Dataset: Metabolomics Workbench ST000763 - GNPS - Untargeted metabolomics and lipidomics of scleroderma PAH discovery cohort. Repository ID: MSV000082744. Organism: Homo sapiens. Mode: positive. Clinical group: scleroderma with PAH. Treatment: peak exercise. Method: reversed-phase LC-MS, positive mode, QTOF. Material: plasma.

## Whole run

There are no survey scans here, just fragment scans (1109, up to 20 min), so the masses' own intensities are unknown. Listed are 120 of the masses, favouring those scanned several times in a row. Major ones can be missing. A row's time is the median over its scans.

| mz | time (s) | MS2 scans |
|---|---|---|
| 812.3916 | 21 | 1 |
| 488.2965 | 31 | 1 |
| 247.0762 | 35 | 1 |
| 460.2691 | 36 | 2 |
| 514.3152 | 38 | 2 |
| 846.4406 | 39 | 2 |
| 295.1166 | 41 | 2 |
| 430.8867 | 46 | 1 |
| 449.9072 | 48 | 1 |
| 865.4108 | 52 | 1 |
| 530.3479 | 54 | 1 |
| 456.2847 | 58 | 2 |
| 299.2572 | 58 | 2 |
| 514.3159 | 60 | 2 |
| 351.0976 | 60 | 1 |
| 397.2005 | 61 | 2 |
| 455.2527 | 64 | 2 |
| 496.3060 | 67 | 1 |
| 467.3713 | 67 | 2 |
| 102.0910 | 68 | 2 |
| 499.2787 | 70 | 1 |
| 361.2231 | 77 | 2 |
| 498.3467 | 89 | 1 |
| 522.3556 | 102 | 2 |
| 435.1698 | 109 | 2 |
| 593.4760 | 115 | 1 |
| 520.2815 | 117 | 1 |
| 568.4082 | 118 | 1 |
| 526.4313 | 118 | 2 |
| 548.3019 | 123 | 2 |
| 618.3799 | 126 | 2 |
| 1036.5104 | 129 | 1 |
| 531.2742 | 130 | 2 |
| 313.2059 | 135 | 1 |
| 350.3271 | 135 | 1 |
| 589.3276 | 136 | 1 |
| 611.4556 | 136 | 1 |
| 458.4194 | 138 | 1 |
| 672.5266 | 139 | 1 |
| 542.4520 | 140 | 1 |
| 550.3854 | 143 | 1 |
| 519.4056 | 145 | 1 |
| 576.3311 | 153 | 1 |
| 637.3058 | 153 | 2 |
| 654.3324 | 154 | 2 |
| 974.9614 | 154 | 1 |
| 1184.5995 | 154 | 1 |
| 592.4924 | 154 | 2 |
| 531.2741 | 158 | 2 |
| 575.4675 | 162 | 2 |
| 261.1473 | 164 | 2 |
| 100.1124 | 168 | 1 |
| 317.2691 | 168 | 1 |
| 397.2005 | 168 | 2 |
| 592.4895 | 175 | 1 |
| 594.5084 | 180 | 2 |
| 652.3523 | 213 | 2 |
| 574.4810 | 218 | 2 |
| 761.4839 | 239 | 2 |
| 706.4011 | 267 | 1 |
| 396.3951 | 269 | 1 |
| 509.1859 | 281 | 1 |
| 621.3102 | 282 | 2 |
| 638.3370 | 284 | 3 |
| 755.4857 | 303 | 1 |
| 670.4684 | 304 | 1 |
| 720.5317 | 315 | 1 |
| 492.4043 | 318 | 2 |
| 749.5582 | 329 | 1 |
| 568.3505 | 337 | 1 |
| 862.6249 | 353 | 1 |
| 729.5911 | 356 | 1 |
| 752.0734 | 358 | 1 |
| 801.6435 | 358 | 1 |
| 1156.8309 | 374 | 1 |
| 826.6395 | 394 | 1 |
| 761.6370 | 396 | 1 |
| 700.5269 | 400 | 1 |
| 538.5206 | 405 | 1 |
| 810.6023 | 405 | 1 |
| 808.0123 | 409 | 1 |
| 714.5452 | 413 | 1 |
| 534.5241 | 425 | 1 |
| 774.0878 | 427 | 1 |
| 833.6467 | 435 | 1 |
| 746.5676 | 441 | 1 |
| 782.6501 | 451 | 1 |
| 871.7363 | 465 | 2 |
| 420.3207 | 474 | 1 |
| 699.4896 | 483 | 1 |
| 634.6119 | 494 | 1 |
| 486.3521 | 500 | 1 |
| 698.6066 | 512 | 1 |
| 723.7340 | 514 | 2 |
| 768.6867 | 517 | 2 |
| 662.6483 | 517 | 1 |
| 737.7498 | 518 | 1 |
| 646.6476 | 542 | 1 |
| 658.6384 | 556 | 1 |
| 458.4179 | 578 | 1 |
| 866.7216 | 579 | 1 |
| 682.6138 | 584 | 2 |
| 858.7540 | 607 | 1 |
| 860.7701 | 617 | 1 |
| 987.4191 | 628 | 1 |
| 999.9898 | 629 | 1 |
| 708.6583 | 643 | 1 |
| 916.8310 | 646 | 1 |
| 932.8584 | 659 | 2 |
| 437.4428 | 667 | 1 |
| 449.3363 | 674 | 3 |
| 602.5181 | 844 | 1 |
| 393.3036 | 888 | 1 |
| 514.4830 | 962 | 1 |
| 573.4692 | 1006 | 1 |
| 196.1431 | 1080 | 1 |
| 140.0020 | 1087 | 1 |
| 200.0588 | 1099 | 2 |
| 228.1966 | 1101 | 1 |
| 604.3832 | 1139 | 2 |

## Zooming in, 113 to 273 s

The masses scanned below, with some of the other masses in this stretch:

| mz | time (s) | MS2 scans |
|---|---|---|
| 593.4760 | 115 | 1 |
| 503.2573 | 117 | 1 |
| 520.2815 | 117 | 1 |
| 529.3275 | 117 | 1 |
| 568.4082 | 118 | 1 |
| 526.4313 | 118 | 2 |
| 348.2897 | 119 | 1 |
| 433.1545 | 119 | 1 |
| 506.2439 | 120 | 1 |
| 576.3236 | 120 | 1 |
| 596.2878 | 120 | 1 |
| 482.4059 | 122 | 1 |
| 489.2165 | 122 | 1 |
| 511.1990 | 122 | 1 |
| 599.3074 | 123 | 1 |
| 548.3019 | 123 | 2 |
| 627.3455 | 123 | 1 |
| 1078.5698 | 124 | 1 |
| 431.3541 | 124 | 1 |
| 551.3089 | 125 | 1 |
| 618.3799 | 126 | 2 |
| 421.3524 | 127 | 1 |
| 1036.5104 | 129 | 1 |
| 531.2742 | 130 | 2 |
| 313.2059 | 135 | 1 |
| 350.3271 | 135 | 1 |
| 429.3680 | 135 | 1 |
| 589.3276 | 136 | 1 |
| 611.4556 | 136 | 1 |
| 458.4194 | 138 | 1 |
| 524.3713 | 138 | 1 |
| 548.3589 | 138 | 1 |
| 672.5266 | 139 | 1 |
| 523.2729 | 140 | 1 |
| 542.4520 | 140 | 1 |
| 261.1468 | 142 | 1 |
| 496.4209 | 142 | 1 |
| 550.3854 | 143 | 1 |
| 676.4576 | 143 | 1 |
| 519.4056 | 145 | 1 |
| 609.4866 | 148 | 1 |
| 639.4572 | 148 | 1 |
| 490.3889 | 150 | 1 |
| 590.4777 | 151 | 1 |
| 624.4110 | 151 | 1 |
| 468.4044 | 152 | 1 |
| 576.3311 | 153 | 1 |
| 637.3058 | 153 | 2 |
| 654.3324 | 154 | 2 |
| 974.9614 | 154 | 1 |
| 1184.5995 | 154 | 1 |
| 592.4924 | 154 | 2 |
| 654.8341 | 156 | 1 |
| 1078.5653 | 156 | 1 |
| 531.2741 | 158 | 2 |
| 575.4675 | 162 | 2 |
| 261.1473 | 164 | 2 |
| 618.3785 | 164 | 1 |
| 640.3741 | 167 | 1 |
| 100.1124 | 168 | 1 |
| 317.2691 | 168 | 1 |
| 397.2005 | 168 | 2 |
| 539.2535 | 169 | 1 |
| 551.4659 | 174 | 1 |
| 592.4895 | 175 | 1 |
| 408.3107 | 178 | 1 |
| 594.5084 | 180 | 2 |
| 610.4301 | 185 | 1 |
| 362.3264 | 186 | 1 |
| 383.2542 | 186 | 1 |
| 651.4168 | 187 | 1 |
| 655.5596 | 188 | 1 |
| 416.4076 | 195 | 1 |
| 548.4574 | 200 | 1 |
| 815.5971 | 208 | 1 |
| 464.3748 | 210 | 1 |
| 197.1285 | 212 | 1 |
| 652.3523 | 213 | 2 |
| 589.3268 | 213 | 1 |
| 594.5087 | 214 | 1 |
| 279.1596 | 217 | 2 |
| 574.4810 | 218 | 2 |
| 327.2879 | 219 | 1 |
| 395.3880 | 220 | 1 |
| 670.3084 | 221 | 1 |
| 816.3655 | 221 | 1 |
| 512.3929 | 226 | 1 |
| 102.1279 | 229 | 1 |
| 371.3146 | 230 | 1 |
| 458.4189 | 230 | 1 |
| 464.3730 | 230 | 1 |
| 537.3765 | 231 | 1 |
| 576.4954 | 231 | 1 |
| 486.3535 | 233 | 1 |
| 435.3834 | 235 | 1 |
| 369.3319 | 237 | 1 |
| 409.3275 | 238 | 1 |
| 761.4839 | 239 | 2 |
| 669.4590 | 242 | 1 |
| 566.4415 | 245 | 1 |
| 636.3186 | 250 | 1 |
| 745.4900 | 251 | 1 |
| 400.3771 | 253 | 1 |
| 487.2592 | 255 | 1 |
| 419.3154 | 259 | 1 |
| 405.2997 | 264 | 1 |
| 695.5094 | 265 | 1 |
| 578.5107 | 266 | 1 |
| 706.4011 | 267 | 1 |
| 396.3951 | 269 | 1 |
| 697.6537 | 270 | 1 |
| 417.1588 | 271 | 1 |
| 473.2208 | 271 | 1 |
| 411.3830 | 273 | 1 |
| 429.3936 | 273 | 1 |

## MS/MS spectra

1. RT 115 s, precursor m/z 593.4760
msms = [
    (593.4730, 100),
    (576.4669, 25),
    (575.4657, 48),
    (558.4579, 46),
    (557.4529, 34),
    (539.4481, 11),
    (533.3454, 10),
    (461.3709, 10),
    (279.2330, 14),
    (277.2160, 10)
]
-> Ion formula probably C36H65O6+. A better scan would help confirm this.

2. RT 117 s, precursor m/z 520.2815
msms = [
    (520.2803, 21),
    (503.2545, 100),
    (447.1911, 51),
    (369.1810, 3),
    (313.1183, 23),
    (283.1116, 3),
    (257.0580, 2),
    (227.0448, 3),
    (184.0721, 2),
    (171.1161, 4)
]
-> Precursor loses NH3 to 503.2545. Ranked ion formulas (unconfirmed): C30H38N3O5+ 0.36; C25H43N3NaO5S+ 0.12. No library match.

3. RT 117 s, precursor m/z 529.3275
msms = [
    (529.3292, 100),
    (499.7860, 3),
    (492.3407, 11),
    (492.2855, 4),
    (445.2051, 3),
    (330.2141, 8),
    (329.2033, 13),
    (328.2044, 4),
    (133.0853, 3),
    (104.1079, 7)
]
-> By mass alone: 104.1079 C5H14NO+. No confident formula. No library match.

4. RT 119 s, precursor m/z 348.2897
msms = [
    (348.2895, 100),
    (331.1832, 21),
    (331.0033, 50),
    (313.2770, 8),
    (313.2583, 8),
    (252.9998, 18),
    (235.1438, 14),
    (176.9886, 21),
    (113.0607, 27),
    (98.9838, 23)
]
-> Ion formula probably C22H38NO2+. A better scan would help confirm this.

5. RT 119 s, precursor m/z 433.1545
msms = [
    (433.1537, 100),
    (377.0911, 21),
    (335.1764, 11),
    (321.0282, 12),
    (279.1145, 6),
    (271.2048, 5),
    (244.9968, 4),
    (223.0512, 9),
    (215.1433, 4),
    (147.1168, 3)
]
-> Precursor loses C4H8 to 377.0911, H3PO4 to 335.1764. By mass alone: 147.1168 C11H15+. No confident formula. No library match.

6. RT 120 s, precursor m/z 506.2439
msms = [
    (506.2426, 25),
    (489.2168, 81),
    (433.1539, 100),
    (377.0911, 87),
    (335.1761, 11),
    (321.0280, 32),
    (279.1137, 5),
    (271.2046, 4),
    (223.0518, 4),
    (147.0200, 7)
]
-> C23H42NO7P2+; most likely C23H38O7P2 as [M+NH4]+. No structure assigned. (p = 0.81).
Possible structures for C23H38O7P2 [M+NH4]+ (probability):
  CC(C)(C)c1cc(C(C)(C)C)c(OP2OCC3(CO2)COP(=O)(O)OC3)c(C(C)(C)C)c1 (in silico), p=0.18
  not listed, p=0.82
Annotated peaks:
  506.2426 C23H42NO7P2+ precursor
  489.2168 C23H39O7P2+ (NH3 lost)
  433.1539 C19H31O7P2+ (C4H11N lost)
  377.0911 C15H23O7P2+
  321.0280 C11H15O7P2+
  147.0200 C5H8O3P+

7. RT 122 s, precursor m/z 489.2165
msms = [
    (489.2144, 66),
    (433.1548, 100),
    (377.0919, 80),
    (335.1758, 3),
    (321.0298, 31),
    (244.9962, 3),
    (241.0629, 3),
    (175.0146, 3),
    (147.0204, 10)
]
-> Appears at about the same time as scan 6, and the two masses fit one molecule, C23H38O7P2, as [M+NH4]+ there and [M+H]+ here. That would make the ion C23H39O7P2+.
Annotated peaks:
  489.2144 C23H39O7P2+ precursor
  433.1548 C19H31O7P2+ (C4H8 lost)
  377.0919 C15H23O7P2+
  321.0298 C11H15O7P2+
  147.0204 C5H8O3P+

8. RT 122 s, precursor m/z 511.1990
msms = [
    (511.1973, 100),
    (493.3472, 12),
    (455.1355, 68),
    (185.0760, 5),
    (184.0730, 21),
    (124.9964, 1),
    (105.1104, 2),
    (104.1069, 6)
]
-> Elutes with scan 6, and the two masses fit one molecule, C23H38O7P2, as [M+NH4]+ there and [M+Na]+ here. Without that clue: Precursor loses C4H8 to 455.1355. By mass alone: 104.1069 C5H14NO+. No confident formula. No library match.

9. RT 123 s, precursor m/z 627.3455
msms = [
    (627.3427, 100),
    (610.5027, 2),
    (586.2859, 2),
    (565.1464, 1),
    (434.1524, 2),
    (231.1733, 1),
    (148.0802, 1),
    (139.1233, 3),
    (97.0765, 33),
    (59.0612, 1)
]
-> By mass alone: 139.1233 C8H15N2+, 97.0765 C5H9N2+. No confident formula. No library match.

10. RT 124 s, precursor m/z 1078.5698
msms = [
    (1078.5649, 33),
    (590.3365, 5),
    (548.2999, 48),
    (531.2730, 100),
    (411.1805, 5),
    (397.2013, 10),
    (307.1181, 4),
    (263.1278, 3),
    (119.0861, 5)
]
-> Ion formula probably C66H80NO12+. This ion alone may not settle the call. Some main peaks are unassigned, so the spectrum may be mixed.

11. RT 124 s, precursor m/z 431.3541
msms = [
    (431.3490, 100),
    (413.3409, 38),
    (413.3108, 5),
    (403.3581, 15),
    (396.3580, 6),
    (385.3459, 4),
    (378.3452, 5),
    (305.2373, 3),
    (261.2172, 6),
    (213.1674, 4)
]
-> Precursor loses CO to 403.3581. Ranked ion formulas (unconfirmed): C28H47O3+ 0.75. Top candidate: [M+H]+ of C28H46O3. If C28H47O3+: assigned ions: 413.3409 C28H45O2+, 403.3581 C27H47O2+, 385.3459 C27H45O+. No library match.

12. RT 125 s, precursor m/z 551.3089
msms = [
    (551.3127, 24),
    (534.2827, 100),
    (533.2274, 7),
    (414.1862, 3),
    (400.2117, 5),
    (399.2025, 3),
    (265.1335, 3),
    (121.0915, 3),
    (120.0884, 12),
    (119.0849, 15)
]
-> Precursor loses NH3 to 534.2827. By mass alone: 119.0849 C9H11+. No confident formula. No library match.

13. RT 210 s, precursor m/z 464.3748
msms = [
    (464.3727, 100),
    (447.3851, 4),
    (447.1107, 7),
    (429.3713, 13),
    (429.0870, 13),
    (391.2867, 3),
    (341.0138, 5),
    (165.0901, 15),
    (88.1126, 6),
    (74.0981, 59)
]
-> Ion formula probably C28H50NO4+. A better scan would help confirm this.

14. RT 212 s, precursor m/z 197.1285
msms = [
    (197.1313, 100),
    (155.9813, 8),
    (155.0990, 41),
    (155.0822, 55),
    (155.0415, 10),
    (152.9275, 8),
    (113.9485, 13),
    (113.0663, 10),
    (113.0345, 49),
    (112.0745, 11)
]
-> Precursor loses C3H6 to 155.0822. By mass alone: 113.0345 C4H5N2O2+. No confident formula. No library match.

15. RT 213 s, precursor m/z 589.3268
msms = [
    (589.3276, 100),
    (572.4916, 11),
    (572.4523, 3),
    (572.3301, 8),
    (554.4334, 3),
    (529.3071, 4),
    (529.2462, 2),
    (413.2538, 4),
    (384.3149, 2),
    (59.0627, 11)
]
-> Ion formula probably C35H45N2O6+. This ion alone may not settle the call.

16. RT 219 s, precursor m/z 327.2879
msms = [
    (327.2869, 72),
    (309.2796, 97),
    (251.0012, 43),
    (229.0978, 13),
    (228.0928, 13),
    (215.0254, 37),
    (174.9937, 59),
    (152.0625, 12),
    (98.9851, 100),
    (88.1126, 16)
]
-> By mass alone: 88.1126 C5H14N+. No confident formula. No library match.

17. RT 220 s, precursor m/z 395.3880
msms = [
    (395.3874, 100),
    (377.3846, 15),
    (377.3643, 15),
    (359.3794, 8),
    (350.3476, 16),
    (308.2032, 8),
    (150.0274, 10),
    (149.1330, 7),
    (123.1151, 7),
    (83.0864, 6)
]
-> Ion formula C26H51O2+; adduct and structure open. A better scan would help confirm this.

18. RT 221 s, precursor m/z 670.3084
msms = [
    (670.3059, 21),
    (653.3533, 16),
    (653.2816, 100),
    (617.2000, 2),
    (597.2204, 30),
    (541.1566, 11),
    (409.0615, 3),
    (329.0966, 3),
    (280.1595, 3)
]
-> Precursor loses NH3 to 653.2816. Ranked ion formulas (unconfirmed): C36H43F3N3O6+ 0.11. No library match.

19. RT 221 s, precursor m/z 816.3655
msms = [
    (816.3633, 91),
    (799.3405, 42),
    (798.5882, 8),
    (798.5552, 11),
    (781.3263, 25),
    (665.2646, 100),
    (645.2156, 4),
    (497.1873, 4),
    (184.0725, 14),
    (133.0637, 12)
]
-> Precursor loses NH3 to 799.3405, H2O + NH3 to 781.3263. No confident formula. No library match.

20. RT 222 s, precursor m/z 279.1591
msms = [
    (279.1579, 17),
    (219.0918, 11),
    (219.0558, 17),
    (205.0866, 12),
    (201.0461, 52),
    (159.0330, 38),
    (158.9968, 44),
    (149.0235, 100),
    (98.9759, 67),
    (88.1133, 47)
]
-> Reads as calcium adduct ion (CaC10H27N2O4+). (p = 0.73)

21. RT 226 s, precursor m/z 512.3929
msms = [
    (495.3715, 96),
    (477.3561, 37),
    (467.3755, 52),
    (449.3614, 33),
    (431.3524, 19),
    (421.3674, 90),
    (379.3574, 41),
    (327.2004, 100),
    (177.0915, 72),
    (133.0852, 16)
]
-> C29H54NO6+; most likely C29H50O6 as [M+NH4]+. No structure assigned. (p = 0.86).
Annotated peaks:
  495.3715 C29H51O6+ (NH3 lost)
  477.3561 C29H49O5+ (H2O + NH3 lost)
  467.3755 C28H51O5+ (CH3NO lost)
  449.3614 C28H49O4+ (CH5NO2 lost)
  431.3524 C28H47O3+
  421.3674 C27H49O3+ (C2H5NO3 lost)
  379.3574 C25H47O2+
  177.0915 C11H13O2+

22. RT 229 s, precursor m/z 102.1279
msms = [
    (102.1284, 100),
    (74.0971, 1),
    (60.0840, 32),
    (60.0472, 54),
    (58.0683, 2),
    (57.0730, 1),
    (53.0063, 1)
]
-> Ion formula probably C6H16N+.

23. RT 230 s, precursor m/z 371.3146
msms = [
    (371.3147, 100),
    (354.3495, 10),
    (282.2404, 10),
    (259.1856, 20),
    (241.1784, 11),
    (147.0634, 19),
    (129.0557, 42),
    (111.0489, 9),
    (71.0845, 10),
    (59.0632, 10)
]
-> Ion formula C22H43O4+; adduct and structure open. A better scan would help confirm this.

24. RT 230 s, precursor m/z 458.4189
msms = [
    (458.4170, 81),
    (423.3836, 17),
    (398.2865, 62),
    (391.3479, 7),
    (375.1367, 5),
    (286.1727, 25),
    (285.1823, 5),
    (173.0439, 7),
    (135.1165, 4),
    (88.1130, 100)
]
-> Precursor loses H2O + NH3 to 423.3836. By mass alone: 88.1130 C5H14N+. No confident formula. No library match.

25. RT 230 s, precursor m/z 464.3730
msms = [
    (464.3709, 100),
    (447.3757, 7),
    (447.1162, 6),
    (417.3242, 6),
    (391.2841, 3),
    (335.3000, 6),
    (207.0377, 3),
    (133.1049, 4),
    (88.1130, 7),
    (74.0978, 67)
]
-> Ion formula probably C28H50NO4+. A better scan would help confirm this.

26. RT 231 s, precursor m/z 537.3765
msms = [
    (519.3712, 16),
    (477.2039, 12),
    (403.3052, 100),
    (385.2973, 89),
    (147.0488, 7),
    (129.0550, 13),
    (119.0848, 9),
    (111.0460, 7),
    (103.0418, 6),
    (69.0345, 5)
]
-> By mass alone: 129.0550 C6H9O3+, 119.0848 C9H11+. No confident formula. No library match.

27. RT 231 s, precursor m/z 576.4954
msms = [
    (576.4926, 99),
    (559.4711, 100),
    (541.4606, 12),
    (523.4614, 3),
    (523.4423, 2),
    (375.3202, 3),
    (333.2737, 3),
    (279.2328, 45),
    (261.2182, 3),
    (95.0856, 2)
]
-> Precursor loses NH3 to 559.4711, H2O + NH3 to 541.4606. Ranked ion formulas (unconfirmed): C36H66NO4+ 0.60; C31H66N3O6+ 0.15; C34H67NNaO4+ 0.10. Top candidate: [M+NH4]+ of C36H62O4. If C36H66NO4+: peaks explained: 559.4711 C36H63O4+, 541.4606 C36H61O3+, 279.2328 C18H31O2+. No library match.

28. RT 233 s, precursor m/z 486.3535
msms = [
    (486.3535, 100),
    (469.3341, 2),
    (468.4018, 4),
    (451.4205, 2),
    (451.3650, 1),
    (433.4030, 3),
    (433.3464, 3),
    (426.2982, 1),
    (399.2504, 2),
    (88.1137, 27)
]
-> Ion formula probably C28H49NNaO4+. This ion alone may not settle the call.

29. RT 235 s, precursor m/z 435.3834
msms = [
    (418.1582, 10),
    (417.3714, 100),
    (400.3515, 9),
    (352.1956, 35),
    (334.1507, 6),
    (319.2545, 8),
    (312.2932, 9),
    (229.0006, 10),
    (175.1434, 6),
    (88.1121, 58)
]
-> Ion formula probably C28H51O3+.

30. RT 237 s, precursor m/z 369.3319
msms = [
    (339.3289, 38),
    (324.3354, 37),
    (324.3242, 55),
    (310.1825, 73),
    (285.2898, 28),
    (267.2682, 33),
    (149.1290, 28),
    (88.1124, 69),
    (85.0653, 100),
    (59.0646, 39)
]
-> By mass alone: 88.1124 C5H14N+, 85.0653 C5H9O+. No confident formula. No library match.

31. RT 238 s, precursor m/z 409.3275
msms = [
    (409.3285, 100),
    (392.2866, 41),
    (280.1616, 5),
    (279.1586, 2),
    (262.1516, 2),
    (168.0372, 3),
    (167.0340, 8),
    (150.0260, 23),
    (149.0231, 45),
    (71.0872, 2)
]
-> Ion formula C23H46NaO4+; adduct and structure open. This ion alone may not settle the call.

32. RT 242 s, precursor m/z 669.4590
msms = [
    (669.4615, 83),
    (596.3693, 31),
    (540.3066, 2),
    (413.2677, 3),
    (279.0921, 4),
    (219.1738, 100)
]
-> Ranked ion formulas (unconfirmed): C36H66N2O7P+ 0.17. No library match.

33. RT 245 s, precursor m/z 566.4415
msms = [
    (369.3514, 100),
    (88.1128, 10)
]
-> [M+NH4]+ of C33H56O6; a weak lead is cholesteryl galactoside, CC(C)CCCC(C)C1CCC2C3CC=C4CC(OC5OC(CO)C(O)C(O)C5O)CCC4(C)C3CCC12C or something close to it. (p = 0.66). Class: Steroids and steroid derivatives.
Annotated peaks:
  369.3514 C27H45+

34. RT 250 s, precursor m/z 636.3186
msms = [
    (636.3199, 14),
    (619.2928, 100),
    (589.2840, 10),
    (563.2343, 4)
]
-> Precursor loses NH3 to 619.2928. Ranked ion formulas (unconfirmed): C33H50NO9S+ 0.23; C36H47ClN3O5+ 0.08. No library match.

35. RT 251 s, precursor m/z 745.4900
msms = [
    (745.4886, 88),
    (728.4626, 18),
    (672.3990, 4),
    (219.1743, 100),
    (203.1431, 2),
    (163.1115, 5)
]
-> Tentatively CC(C)(C)c1cc(Cn2c(=O)n(Cc3cc(C(C)(C)C)c(O)c(C(C)(C)C)c3)c(=O)n(Cc3cc(C(C)(C)C)c(O)c(C(C)(C)C)c3)c2=O)ccc1O (C44H61N3O6, [M+NH4]+). (p = 0.67). Class: Benzene and substituted derivatives.
Possible structures for C44H61N3O6 [M+NH4]+ (probability):
  CC(C)(C)c1cc(Cn2c(=O)n(Cc3cc(C(C)(C)C)c(O)c(C(C)(C)C)c3)c(=O)n(Cc3cc(C(C)(C)C)c(O)c(C(C)(C)C)c3)c2=O)ccc1O, p=0.67
  not listed, p=0.33
Annotated peaks:
  745.4886 C44H65N4O6+ precursor
  728.4626 C44H62N3O6+ (NH3 lost)
  219.1743 C15H23O+
  163.1115 C11H15O+

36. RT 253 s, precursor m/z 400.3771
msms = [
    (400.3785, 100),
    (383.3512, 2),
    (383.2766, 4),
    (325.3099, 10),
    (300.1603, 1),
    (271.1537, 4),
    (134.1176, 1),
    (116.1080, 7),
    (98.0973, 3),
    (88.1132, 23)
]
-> C24H50NO3+; most likely C24H49NO3 as [M+H]+. No structure assigned.

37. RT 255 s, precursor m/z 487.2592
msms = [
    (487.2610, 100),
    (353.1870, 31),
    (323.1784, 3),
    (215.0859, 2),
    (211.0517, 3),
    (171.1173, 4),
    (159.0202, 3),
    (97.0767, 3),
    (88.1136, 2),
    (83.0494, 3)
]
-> By mass alone: 171.1173 C13H15+, 97.0767 C5H9N2+, 83.0494 C5H7O+. No confident formula. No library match.

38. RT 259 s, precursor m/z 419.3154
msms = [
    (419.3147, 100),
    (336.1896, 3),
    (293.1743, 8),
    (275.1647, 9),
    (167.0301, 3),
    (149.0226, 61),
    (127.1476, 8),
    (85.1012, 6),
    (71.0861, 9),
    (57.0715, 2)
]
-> Likely Diisononyl phthalate, CC(C)CCCCCCOC(=O)c1ccccc1C(=O)OCCCCCCC(C)C or a close isomer (C26H42O4, [M+H]+). (p = 0.75).
Annotated peaks:
  419.3147 C26H43O4+ precursor
  293.1743 C17H25O4+
  275.1647 C17H23O3+
  149.0226 C8H5O3+
  127.1476 C9H19+
  85.1012 C6H13+
  71.0861 C5H11+

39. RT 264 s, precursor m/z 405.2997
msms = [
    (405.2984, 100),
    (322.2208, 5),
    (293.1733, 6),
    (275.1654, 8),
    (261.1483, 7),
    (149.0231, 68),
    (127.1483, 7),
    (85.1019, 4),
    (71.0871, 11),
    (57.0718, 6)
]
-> [M+H]+ of C25H40O4; a weak lead is 2-O-(6-methylheptyl) 1-O-nonyl benzene-1,2-dicarboxylate, CCCCCCCCCOC(=O)c1ccccc1C(=O)OCCCCCC(C)C or something close to it. (p = 0.52).
Annotated peaks:
  405.2984 C25H41O4+ precursor
  293.1733 C17H25O4+
  275.1654 C17H23O3+
  261.1483 C16H21O3+
  149.0231 C8H5O3+
  127.1483 C9H19+
  85.1019 C6H13+

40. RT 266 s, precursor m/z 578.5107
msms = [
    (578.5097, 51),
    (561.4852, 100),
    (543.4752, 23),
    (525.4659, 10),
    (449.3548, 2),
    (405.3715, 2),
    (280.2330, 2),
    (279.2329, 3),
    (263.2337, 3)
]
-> Precursor loses NH3 to 561.4852, H2O + NH3 to 543.4752. Ranked ion formulas (unconfirmed): C36H68NO4+ 0.63; C31H68N3O6+ 0.15; C34H69NNaO4+ 0.11. Top candidate: [M+NH4]+ of C36H64O4. If C36H68NO4+: peaks explained: 561.4852 C36H65O4+, 543.4752 C36H63O3+, 525.4659 C36H61O2+. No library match.

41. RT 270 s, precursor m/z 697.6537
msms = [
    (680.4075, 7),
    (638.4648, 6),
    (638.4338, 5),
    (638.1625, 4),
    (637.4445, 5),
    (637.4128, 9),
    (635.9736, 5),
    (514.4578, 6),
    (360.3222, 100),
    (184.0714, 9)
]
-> Likely the lipid FA 22:1 amide (C22H43NO, [2M+Na]+). This ion alone may not settle the call. (p = 0.79).
Annotated peaks:
  514.4578 C32H61NNaO2+
  360.3222 C22H43NNaO+

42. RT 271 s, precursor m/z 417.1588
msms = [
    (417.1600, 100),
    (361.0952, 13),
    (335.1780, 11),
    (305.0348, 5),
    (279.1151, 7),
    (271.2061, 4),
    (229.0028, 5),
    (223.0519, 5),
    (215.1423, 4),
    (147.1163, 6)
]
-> Tentatively CC(C)(C)c1ccc(OP2OCC3(COP(O)OC3)CO2)c(C(C)(C)C)c1 (C19H30O6P2, [M+H]+). (p = 0.57). Class: Benzene and substituted derivatives.
Possible structures for C19H30O6P2 [M+H]+ (probability):
  CC(C)(C)c1ccc(OP2OCC3(COP(O)OC3)CO2)c(C(C)(C)C)c1, p=0.57
  not listed, p=0.43
Annotated peaks:
  417.1600 C19H31O6P2+ precursor
  361.0952 C15H23O6P2+ (C4H8 lost)
  335.1780 C19H28O3P+ (H3O3P lost)
  305.0348 C11H15O6P2+
  279.1151 C15H20O3P+
  229.0028 C5H11O6P2+
  223.0519 C11H12O3P+
  215.1423 C15H19O+
  147.1163 C11H15+

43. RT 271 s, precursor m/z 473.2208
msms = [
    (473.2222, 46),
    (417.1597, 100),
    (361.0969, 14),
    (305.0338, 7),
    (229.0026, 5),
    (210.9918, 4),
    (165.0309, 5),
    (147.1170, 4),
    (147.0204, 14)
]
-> Precursor loses C4H8 to 417.1597. Ranked ion formulas (unconfirmed): C23H39O6P2+ 0.33. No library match.

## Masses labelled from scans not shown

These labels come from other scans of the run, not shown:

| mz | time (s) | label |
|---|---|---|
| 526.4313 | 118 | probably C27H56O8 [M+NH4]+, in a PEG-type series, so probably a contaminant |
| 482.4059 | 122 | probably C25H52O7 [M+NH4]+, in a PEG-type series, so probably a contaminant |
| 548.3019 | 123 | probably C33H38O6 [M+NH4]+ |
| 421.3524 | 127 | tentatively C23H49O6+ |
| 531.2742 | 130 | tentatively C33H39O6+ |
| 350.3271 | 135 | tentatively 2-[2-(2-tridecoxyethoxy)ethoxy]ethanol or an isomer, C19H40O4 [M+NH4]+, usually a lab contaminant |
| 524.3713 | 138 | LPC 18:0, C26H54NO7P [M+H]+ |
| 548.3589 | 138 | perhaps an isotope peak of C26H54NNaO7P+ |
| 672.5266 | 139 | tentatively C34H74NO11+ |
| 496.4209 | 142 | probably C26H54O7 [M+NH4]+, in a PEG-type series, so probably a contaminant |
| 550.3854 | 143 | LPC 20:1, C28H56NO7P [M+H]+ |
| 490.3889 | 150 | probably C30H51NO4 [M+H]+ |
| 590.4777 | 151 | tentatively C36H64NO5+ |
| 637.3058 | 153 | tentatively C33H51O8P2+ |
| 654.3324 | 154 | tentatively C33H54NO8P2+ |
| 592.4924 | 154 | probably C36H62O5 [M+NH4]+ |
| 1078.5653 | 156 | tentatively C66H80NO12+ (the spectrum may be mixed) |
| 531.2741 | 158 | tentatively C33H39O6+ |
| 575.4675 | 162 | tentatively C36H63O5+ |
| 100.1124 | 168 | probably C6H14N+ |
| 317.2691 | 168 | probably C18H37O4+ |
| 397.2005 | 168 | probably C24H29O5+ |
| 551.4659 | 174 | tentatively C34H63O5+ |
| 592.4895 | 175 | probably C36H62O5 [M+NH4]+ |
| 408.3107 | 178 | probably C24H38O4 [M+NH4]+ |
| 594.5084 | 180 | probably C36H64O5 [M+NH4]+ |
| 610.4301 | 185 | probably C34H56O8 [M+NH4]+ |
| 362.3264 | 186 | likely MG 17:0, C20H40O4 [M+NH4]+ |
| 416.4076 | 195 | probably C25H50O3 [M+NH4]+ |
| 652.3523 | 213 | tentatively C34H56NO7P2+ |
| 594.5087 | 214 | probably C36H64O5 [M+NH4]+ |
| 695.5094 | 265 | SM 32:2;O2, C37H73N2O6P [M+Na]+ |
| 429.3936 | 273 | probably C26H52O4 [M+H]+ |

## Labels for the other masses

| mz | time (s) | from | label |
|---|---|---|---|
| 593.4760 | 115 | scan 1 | tentatively C36H65O6+ |
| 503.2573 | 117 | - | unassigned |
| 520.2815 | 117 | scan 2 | unassigned |
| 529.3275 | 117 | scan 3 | unassigned |
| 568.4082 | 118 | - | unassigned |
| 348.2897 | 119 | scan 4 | tentatively C22H38NO2+ |
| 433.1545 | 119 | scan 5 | unassigned |
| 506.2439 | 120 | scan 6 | probably C23H38O7P2 [M+NH4]+ |
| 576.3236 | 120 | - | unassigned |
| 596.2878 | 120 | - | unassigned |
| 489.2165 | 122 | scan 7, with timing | probably [M+H]+ of the molecule that gives 506.2439 (C23H38O7P2) |
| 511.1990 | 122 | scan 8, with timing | probably [M+Na]+ of the molecule that gives 506.2439 (C23H38O7P2) |
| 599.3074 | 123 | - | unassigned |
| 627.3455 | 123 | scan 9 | unassigned |
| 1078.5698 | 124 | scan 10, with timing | probably [2M+NH4]+ of the molecule that gives 548.3019 (C33H38O6) |
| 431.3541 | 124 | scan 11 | unassigned |
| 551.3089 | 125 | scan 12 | unassigned |
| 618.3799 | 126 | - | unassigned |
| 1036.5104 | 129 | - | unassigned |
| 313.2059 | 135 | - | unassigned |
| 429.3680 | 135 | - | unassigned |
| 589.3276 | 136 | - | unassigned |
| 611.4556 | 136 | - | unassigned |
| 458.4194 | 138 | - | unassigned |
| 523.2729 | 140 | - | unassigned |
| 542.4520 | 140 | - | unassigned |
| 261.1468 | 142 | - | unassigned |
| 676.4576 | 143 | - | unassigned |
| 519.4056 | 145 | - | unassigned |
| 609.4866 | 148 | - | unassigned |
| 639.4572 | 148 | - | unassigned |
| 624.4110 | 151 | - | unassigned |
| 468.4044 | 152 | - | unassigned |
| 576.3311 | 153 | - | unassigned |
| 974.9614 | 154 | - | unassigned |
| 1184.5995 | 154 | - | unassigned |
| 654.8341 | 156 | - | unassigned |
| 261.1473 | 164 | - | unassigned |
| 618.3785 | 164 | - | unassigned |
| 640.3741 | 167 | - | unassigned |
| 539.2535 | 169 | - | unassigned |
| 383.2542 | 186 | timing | probably [M+K]+ of the molecule that gives 362.3264 (likely MG 17:0) |
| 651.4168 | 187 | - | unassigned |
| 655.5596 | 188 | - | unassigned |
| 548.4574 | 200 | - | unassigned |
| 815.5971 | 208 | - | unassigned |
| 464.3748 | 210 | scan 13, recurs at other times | tentatively C28H50NO4+ (perhaps background, or a peak's tail) |
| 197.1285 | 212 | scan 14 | unassigned |
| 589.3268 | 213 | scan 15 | tentatively C35H45N2O6+ |
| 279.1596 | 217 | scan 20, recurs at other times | probably a calcium adduct ion (perhaps background, or a peak's tail) |
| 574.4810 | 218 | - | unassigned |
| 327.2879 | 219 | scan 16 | unassigned |
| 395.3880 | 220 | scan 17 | probably C26H51O2+ |
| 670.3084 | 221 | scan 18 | unassigned |
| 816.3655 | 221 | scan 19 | unassigned |
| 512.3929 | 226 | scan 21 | probably C29H50O6 [M+NH4]+ |
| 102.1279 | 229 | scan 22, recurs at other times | tentatively C6H16N+ (perhaps background, or a peak's tail) |
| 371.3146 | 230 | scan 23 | probably C22H43O4+ |
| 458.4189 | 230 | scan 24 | unassigned |
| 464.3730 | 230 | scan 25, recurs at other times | tentatively C28H50NO4+ (perhaps background, or a peak's tail) |
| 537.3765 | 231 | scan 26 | unassigned |
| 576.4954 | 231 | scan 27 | unassigned |
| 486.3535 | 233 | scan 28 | tentatively C28H49NNaO4+ |
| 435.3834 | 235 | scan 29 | tentatively C28H51O3+ |
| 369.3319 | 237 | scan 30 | unassigned |
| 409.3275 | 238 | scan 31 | probably C23H46NaO4+ |
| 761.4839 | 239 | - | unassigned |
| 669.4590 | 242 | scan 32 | unassigned |
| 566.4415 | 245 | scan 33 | tentatively cholesteryl galactoside or an isomer, C33H56O6 [M+NH4]+ |
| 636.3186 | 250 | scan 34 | unassigned |
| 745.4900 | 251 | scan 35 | tentatively CC(C)(C)c1cc(Cn2c(=O)n(Cc3cc(C(C)(C)C)c(O)c(C(C)(C)C)c3)c(=O)n(Cc3cc(C(C)(C)C)c(O)c(C(C)(C)C)c3)c2=O)ccc1O, C44H61N3O6 [M+NH4]+, usually a lab contaminant |
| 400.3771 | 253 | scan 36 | probably C24H49NO3 [M+H]+ |
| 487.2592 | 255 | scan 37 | unassigned |
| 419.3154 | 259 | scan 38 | likely Diisononyl phthalate or an isomer, C26H42O4 [M+H]+, usually a lab contaminant |
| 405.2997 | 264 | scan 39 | tentatively 2-O-(6-methylheptyl) 1-O-nonyl benzene-1,2-dicarboxylate or an isomer, C25H40O4 [M+H]+, usually a lab contaminant |
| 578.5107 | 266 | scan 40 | unassigned |
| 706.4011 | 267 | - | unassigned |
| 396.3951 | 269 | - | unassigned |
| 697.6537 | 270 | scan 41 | likely FA 22:1 amide, C22H43NO [2M+Na]+, usually a lab contaminant |
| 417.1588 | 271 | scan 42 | tentatively CC(C)(C)c1ccc(OP2OCC3(COP(O)OC3)CO2)c(C(C)(C)C)c1, C19H30O6P2 [M+H]+, usually a lab contaminant |
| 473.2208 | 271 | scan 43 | unassigned |
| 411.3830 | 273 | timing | probably [M+H-H2O]+ of the molecule that gives 429.3936 (C26H52O4) |

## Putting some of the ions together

- At 120 s, 3 masses probably come from one molecule, C23H38O7P2: 506.2439 [M+NH4]+, 489.2165 [M+H]+ and 511.1990 [M+Na]+.
- At 123 s, 2 masses probably come from one molecule, C33H38O6: 548.3019 [M+NH4]+ and 1078.5698 [2M+NH4]+.
- At 186 s, 2 masses probably come from one molecule, likely MG 17:0 (C20H40O4): 362.3264 [M+NH4]+ and 383.2542 [M+K]+.
- At 273 s, 2 masses probably come from one molecule, C26H52O4: 429.3936 [M+H]+ and 411.3830 [M+H-H2O]+.